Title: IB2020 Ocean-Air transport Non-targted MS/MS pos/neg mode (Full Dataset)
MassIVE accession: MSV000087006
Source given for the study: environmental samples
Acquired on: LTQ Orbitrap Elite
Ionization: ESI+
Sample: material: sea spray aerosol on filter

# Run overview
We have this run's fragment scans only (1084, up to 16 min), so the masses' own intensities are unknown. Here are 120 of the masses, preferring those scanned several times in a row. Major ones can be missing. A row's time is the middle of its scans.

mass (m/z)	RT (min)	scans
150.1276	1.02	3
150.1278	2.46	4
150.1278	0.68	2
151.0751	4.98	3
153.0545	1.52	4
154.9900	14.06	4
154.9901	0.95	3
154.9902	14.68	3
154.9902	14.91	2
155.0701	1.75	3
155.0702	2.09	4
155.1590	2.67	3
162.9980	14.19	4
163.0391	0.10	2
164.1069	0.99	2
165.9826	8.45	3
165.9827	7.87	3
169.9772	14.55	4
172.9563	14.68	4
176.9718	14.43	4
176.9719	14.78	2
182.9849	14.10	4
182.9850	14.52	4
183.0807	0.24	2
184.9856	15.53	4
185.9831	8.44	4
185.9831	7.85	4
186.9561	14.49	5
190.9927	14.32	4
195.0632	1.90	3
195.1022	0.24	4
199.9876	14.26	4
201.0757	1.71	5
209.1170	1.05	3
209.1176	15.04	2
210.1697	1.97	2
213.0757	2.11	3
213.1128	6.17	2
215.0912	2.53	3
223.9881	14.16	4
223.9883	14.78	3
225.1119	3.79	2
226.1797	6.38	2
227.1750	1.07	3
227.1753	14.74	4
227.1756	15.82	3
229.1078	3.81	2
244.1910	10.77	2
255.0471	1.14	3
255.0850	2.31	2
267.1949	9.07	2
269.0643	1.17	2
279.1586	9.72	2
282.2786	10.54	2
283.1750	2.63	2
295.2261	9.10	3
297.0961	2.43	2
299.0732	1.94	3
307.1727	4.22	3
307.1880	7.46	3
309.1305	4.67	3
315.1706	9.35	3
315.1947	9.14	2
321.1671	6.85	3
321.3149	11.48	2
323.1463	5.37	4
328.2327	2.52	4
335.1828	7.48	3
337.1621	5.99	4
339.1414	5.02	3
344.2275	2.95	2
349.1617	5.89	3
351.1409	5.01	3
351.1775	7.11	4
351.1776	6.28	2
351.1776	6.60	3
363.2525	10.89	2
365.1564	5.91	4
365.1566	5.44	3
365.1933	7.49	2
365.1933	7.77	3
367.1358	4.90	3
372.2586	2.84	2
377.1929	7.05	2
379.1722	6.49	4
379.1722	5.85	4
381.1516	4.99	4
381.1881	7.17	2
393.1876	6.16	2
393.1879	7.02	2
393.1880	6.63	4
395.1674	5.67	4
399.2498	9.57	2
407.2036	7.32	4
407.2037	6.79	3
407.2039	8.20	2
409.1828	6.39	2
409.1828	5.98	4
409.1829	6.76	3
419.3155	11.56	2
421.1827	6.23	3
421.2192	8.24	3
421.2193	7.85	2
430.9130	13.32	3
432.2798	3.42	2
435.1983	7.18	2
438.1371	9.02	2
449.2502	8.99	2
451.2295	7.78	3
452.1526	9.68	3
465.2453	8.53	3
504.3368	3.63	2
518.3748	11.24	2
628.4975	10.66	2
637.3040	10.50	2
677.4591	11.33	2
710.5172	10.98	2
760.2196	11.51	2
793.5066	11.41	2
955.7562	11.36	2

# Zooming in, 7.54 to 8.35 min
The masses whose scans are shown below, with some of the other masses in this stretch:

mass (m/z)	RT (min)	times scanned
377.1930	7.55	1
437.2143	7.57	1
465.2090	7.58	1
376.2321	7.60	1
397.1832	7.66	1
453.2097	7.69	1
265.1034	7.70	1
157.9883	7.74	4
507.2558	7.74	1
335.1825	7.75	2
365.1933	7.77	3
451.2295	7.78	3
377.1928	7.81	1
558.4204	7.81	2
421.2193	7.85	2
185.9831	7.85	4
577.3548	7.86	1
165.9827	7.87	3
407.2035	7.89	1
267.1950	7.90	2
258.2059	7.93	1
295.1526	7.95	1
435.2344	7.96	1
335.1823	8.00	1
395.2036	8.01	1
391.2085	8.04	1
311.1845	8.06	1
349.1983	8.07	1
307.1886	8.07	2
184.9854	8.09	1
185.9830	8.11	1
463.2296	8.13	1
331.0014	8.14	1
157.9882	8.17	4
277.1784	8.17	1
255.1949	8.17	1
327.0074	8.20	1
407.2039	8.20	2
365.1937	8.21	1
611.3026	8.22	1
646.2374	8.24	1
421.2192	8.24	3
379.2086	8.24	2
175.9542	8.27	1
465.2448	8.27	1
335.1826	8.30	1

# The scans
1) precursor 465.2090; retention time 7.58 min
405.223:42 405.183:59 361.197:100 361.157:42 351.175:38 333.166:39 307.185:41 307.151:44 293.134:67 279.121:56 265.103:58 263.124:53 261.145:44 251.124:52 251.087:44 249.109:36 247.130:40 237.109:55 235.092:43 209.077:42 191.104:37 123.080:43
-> Best ion formula, uncertain: C22H34NaO9+. Estimated probability 0.63.
Peak formulas, by exact mass: 361.197: C19H30NaO5+; 333.166: C17H26NaO5+; 307.151: C15H24NaO5+; 293.134: C14H22NaO5+; 265.103: C12H18NaO5+; 263.124: C13H20NaO4+; 261.145: C14H22NaO3+; 251.124: C12H20NaO4+; 249.109: C12H18NaO4+; 247.130: C13H20NaO3+; 237.109: C11H18NaO4+; 209.077: C9H14NaO4+; 191.104: C10H16NaO2+; 123.080: C8H11O+

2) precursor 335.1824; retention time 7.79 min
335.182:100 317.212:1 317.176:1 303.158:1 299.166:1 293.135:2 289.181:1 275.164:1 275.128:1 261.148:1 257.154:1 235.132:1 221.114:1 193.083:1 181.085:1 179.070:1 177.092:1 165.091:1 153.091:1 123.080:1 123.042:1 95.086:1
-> Best ion formula, uncertain: C17H28NaO5+. Estimated probability 0.72.
Peak formulas, by exact mass: 335.182: C17H28NaO5+ precursor; 293.135: C14H22NaO5+; 275.164: C17H23O3+; 261.148: C16H21O3+; 235.132: C14H19O3+; 221.114: C11H18NaO3+; 193.083: C9H14NaO3+; 181.085: C10H13O3+; 179.070: C10H11O3+; 165.091: C10H13O2+; 153.091: C9H13O2+; 123.080: C8H11O+; 95.086: C7H11+

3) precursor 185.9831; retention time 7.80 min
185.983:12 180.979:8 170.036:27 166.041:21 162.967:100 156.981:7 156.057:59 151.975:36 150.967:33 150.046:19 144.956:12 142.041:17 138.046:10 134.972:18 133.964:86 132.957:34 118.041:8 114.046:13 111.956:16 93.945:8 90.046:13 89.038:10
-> Reads as inorganic or metal-containing ion. Estimated probability 0.80.

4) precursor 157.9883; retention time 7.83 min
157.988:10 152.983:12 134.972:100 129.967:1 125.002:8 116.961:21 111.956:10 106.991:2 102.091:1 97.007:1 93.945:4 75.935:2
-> Reads as inorganic or metal-containing ion. Estimated probability 0.80.

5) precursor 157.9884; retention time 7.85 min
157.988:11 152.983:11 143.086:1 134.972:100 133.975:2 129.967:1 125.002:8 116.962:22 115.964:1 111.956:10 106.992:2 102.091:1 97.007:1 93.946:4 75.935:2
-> Reads as inorganic or metal-containing ion. Estimated probability 0.80.

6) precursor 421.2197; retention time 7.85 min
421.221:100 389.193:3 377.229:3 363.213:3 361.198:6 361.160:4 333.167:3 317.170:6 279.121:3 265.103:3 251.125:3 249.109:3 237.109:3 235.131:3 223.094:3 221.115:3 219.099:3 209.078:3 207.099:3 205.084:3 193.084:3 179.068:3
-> Best ion formula, uncertain: C21H34NaO7+. A better scan would help confirm this. Estimated probability 0.82.
Peak formulas, by exact mass: 421.221: C21H34NaO7+ precursor; 389.193: C20H30NaO6+; 377.229: C20H34NaO5+; 363.213: C19H32NaO5+; 361.198: C19H30NaO5+; 333.167: C17H26NaO5+; 265.103: C12H18NaO5+; 251.125: C12H20NaO4+; 249.109: C12H18NaO4+; 237.109: C11H18NaO4+; 235.131: C12H20NaO3+; 223.094: C10H16NaO4+; 221.115: C11H18NaO3+; 219.099: C11H16NaO3+; 209.078: C9H14NaO4+; 207.099: C10H16NaO3+

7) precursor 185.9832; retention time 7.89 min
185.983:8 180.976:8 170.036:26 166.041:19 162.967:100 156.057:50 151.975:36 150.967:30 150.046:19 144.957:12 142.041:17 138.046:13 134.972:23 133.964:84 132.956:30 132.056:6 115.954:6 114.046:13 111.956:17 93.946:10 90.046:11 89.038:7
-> Reads as inorganic or metal-containing ion. Estimated probability 0.80.

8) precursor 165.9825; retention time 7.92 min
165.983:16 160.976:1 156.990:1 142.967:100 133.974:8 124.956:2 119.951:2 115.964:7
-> Reads as inorganic or metal-containing ion. Estimated probability 0.80.

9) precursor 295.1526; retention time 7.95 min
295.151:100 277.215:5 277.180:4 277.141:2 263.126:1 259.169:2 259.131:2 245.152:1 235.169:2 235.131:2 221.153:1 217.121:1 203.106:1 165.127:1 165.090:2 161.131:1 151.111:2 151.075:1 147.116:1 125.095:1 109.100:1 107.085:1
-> Mass differences fit H2O to 277.141, CH4O to 263.126, 2 H2O to 259.131, C2H4O2 to 235.131. Fragments with one fitting formula: 165.127 C11H17O+, 151.111 C10H15O+, 147.116 C11H15+, 109.100 C8H13+, 107.085 C8H11+. No confident formula. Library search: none.

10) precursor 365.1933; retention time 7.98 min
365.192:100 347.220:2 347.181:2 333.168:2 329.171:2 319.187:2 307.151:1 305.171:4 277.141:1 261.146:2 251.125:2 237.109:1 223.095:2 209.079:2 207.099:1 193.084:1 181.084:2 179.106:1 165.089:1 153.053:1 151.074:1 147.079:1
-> Ion formula C18H30NaO6+; adduct and structure open. A better scan would help confirm this. Estimated probability 0.92.
Peak formulas, by exact mass: 365.192: C18H30NaO6+ precursor; 347.181: C18H28NaO5+; 319.187: C17H28NaO4+; 307.151: C15H24NaO5+; 305.171: C16H26NaO4+; 277.141: C14H22NaO4+; 261.146: C14H22NaO3+; 251.125: C12H20NaO4+; 237.109: C11H18NaO4+; 207.099: C10H16NaO3+; 181.084: C8H14NaO3+; 179.106: C11H15O2+; 151.074: C9H11O2+; 147.079: C10H11O+

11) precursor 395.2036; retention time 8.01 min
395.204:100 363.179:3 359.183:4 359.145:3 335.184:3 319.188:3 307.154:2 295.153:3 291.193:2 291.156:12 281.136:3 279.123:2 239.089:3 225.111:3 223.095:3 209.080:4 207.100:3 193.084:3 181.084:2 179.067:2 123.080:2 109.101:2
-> Best ion formula, uncertain: C19H32NaO7+. Estimated probability 0.56.
Peak formulas, by exact mass: 395.204: C19H32NaO7+ precursor; 335.184: C19H27O5+; 319.188: C17H28NaO4+; 307.154: C17H23O5+; 295.153: C16H23O5+; 291.193: C16H28NaO3+; 291.156: C15H24NaO4+; 239.089: C10H16NaO5+; 225.111: C12H17O4+; 223.095: C10H16NaO4+; 209.080: C11H13O4+; 179.067: C8H12NaO3+; 123.080: C8H11O+; 109.101: C8H13+

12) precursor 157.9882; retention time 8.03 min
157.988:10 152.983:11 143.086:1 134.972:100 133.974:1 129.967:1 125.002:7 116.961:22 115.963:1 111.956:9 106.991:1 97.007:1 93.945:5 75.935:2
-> Reads as inorganic or metal-containing ion. Estimated probability 0.80.

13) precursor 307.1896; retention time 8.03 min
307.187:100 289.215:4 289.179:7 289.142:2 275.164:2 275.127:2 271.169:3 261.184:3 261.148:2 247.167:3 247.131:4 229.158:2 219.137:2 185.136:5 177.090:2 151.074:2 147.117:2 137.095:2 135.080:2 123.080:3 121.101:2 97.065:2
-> Mass differences fit H2O to 289.179, 2 H2O to 271.169, CH2O2 to 261.184, C2H4O2 to 247.167. Fragments with one fitting formula: 147.117 C11H15+, 137.095 C9H13O+, 135.080 C9H11O+, 123.080 C8H11O+, 121.101 C9H13+, 97.065 C6H9O+. No confident formula. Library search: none.

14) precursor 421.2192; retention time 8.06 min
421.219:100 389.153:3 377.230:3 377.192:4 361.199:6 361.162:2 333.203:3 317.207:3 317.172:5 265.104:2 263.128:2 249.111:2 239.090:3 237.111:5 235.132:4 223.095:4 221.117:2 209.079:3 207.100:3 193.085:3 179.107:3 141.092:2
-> Best ion formula, uncertain: C21H34NaO7+. Estimated probability 0.63.
Peak formulas, by exact mass: 421.219: C21H34NaO7+ precursor; 377.230: C20H34NaO5+; 377.192: C19H30NaO6+; 361.199: C21H29O5+; 361.162: C18H26NaO6+; 333.203: C18H30NaO4+; 317.207: C18H30NaO3+; 317.172: C17H26NaO4+; 265.104: C12H18NaO5+; 263.128: C15H19O4+; 249.111: C14H17O4+; 237.111: C13H17O4+; 235.132: C14H19O3+; 221.117: C13H17O3+; 207.100: C12H15O3+; 193.085: C11H13O3+; 179.107: C11H15O2+

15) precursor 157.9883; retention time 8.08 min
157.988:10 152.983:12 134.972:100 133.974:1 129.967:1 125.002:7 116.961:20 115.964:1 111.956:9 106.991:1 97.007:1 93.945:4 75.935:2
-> Reads as inorganic or metal-containing ion. Estimated probability 0.80.

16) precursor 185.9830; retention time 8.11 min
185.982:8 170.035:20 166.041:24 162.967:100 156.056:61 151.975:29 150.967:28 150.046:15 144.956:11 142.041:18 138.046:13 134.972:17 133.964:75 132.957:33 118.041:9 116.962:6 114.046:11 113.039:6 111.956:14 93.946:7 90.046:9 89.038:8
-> Reads as inorganic or metal-containing ion. Estimated probability 0.80.

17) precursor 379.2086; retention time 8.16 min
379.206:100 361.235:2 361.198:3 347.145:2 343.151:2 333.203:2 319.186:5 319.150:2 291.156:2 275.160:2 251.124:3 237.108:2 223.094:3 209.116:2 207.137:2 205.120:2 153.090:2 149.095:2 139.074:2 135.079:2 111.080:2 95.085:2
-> Best ion formula, uncertain: C19H32NaO6+. Estimated probability 0.63.
Peak formulas, by exact mass: 379.206: C19H32NaO6+ precursor; 361.198: C19H30NaO5+; 333.203: C18H30NaO4+; 319.186: C17H28NaO4+; 291.156: C15H24NaO4+; 251.124: C12H20NaO4+; 237.108: C11H18NaO4+; 223.094: C10H16NaO4+; 209.116: C12H17O3+; 207.137: C13H19O2+; 205.120: C11H18NaO2+; 153.090: C9H13O2+; 139.074: C8H11O2+; 135.079: C9H11O+; 111.080: C7H11O+; 95.085: C7H11+

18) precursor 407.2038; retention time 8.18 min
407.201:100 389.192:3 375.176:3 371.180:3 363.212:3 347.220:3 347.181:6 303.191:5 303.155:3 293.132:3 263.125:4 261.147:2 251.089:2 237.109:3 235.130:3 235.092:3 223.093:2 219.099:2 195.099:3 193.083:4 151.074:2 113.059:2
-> Mass differences fit H2O to 389.192, C2H4O2 to 347.181. Tentative formulas, best first: C20H32NaO7+ 0.44. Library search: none.

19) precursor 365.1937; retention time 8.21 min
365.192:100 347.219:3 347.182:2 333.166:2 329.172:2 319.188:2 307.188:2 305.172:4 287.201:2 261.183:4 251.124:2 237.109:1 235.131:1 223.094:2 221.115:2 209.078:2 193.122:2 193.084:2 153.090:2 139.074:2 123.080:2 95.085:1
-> Best ion formula, uncertain: C18H30NaO6+. A better scan would help confirm this. Estimated probability 0.78.
Peak formulas, by exact mass: 365.192: C18H30NaO6+ precursor; 347.182: C18H28NaO5+; 333.166: C17H26NaO5+; 307.188: C16H28NaO4+; 305.172: C16H26NaO4+; 261.183: C15H26NaO2+; 251.124: C12H20NaO4+; 237.109: C11H18NaO4+; 235.131: C12H20NaO3+; 223.094: C10H16NaO4+; 221.115: C11H18NaO3+; 209.078: C9H14NaO4+; 193.122: C12H17O2+; 153.090: C9H13O2+; 139.074: C8H11O2+; 123.080: C8H11O+; 95.085: C7H11+

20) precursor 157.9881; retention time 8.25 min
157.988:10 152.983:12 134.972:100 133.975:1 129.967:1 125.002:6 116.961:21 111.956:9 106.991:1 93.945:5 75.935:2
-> Reads as inorganic or metal-containing ion. Estimated probability 0.80.

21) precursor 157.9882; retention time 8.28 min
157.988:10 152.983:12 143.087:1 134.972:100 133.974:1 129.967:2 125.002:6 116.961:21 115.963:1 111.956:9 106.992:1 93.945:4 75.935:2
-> Reads as inorganic or metal-containing ion. Estimated probability 0.80.

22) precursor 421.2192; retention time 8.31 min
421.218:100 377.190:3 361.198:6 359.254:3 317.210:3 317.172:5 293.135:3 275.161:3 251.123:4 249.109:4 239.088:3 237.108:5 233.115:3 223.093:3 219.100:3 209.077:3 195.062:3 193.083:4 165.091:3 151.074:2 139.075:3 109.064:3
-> Best ion formula, uncertain: C21H34NaO7+. Estimated probability 0.84.
Peak formulas, by exact mass: 421.218: C21H34NaO7+ precursor; 361.198: C19H30NaO5+; 317.210: C20H29O3+; 317.172: C17H26NaO4+; 293.135: C14H22NaO5+; 275.161: C15H24NaO3+; 249.109: C12H18NaO4+; 239.088: C10H16NaO5+; 233.115: C12H18NaO3+; 223.093: C10H16NaO4+; 219.100: C13H15O3+; 209.077: C9H14NaO4+; 195.062: C8H12NaO4+; 193.083: C9H14NaO3+; 165.091: C10H13O2+; 151.074: C9H11O2+; 139.075: C8H11O2+; 109.064: C7H9O+

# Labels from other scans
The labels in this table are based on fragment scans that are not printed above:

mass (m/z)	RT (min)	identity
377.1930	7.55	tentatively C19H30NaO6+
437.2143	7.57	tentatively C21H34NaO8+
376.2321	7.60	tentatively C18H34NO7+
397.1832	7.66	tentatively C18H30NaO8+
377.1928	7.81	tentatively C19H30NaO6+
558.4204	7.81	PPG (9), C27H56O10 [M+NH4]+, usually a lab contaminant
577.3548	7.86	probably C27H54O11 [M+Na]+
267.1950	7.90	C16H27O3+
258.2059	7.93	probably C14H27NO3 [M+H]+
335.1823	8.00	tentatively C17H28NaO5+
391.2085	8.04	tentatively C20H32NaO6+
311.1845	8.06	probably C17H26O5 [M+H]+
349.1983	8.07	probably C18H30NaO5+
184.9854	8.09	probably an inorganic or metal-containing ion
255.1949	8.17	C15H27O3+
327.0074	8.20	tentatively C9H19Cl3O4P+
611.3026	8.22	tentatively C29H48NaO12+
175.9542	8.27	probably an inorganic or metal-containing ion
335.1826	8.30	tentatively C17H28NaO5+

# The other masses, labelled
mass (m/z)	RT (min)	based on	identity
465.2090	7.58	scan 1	tentatively C22H34NaO9+
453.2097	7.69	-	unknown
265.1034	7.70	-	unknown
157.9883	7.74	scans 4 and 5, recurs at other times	probably an inorganic or metal-containing ion (perhaps background, or a peak's tail)
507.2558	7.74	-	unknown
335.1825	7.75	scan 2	tentatively C17H28NaO5+
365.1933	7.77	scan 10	probably C18H30NaO6+
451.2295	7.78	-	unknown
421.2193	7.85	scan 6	tentatively C21H34NaO7+
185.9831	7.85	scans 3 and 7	probably an inorganic or metal-containing ion
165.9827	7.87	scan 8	probably an inorganic or metal-containing ion
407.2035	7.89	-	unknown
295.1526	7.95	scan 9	unknown
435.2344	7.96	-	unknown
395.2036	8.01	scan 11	tentatively C19H32NaO7+
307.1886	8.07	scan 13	unknown
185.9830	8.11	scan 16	probably an inorganic or metal-containing ion
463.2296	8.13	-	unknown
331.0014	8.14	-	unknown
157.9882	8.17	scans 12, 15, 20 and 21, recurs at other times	probably an inorganic or metal-containing ion (perhaps background, or a peak's tail)
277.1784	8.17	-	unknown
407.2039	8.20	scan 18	unknown
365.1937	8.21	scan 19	tentatively C18H30NaO6+
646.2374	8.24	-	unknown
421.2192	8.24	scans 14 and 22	tentatively C21H34NaO7+
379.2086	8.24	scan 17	tentatively C19H32NaO6+
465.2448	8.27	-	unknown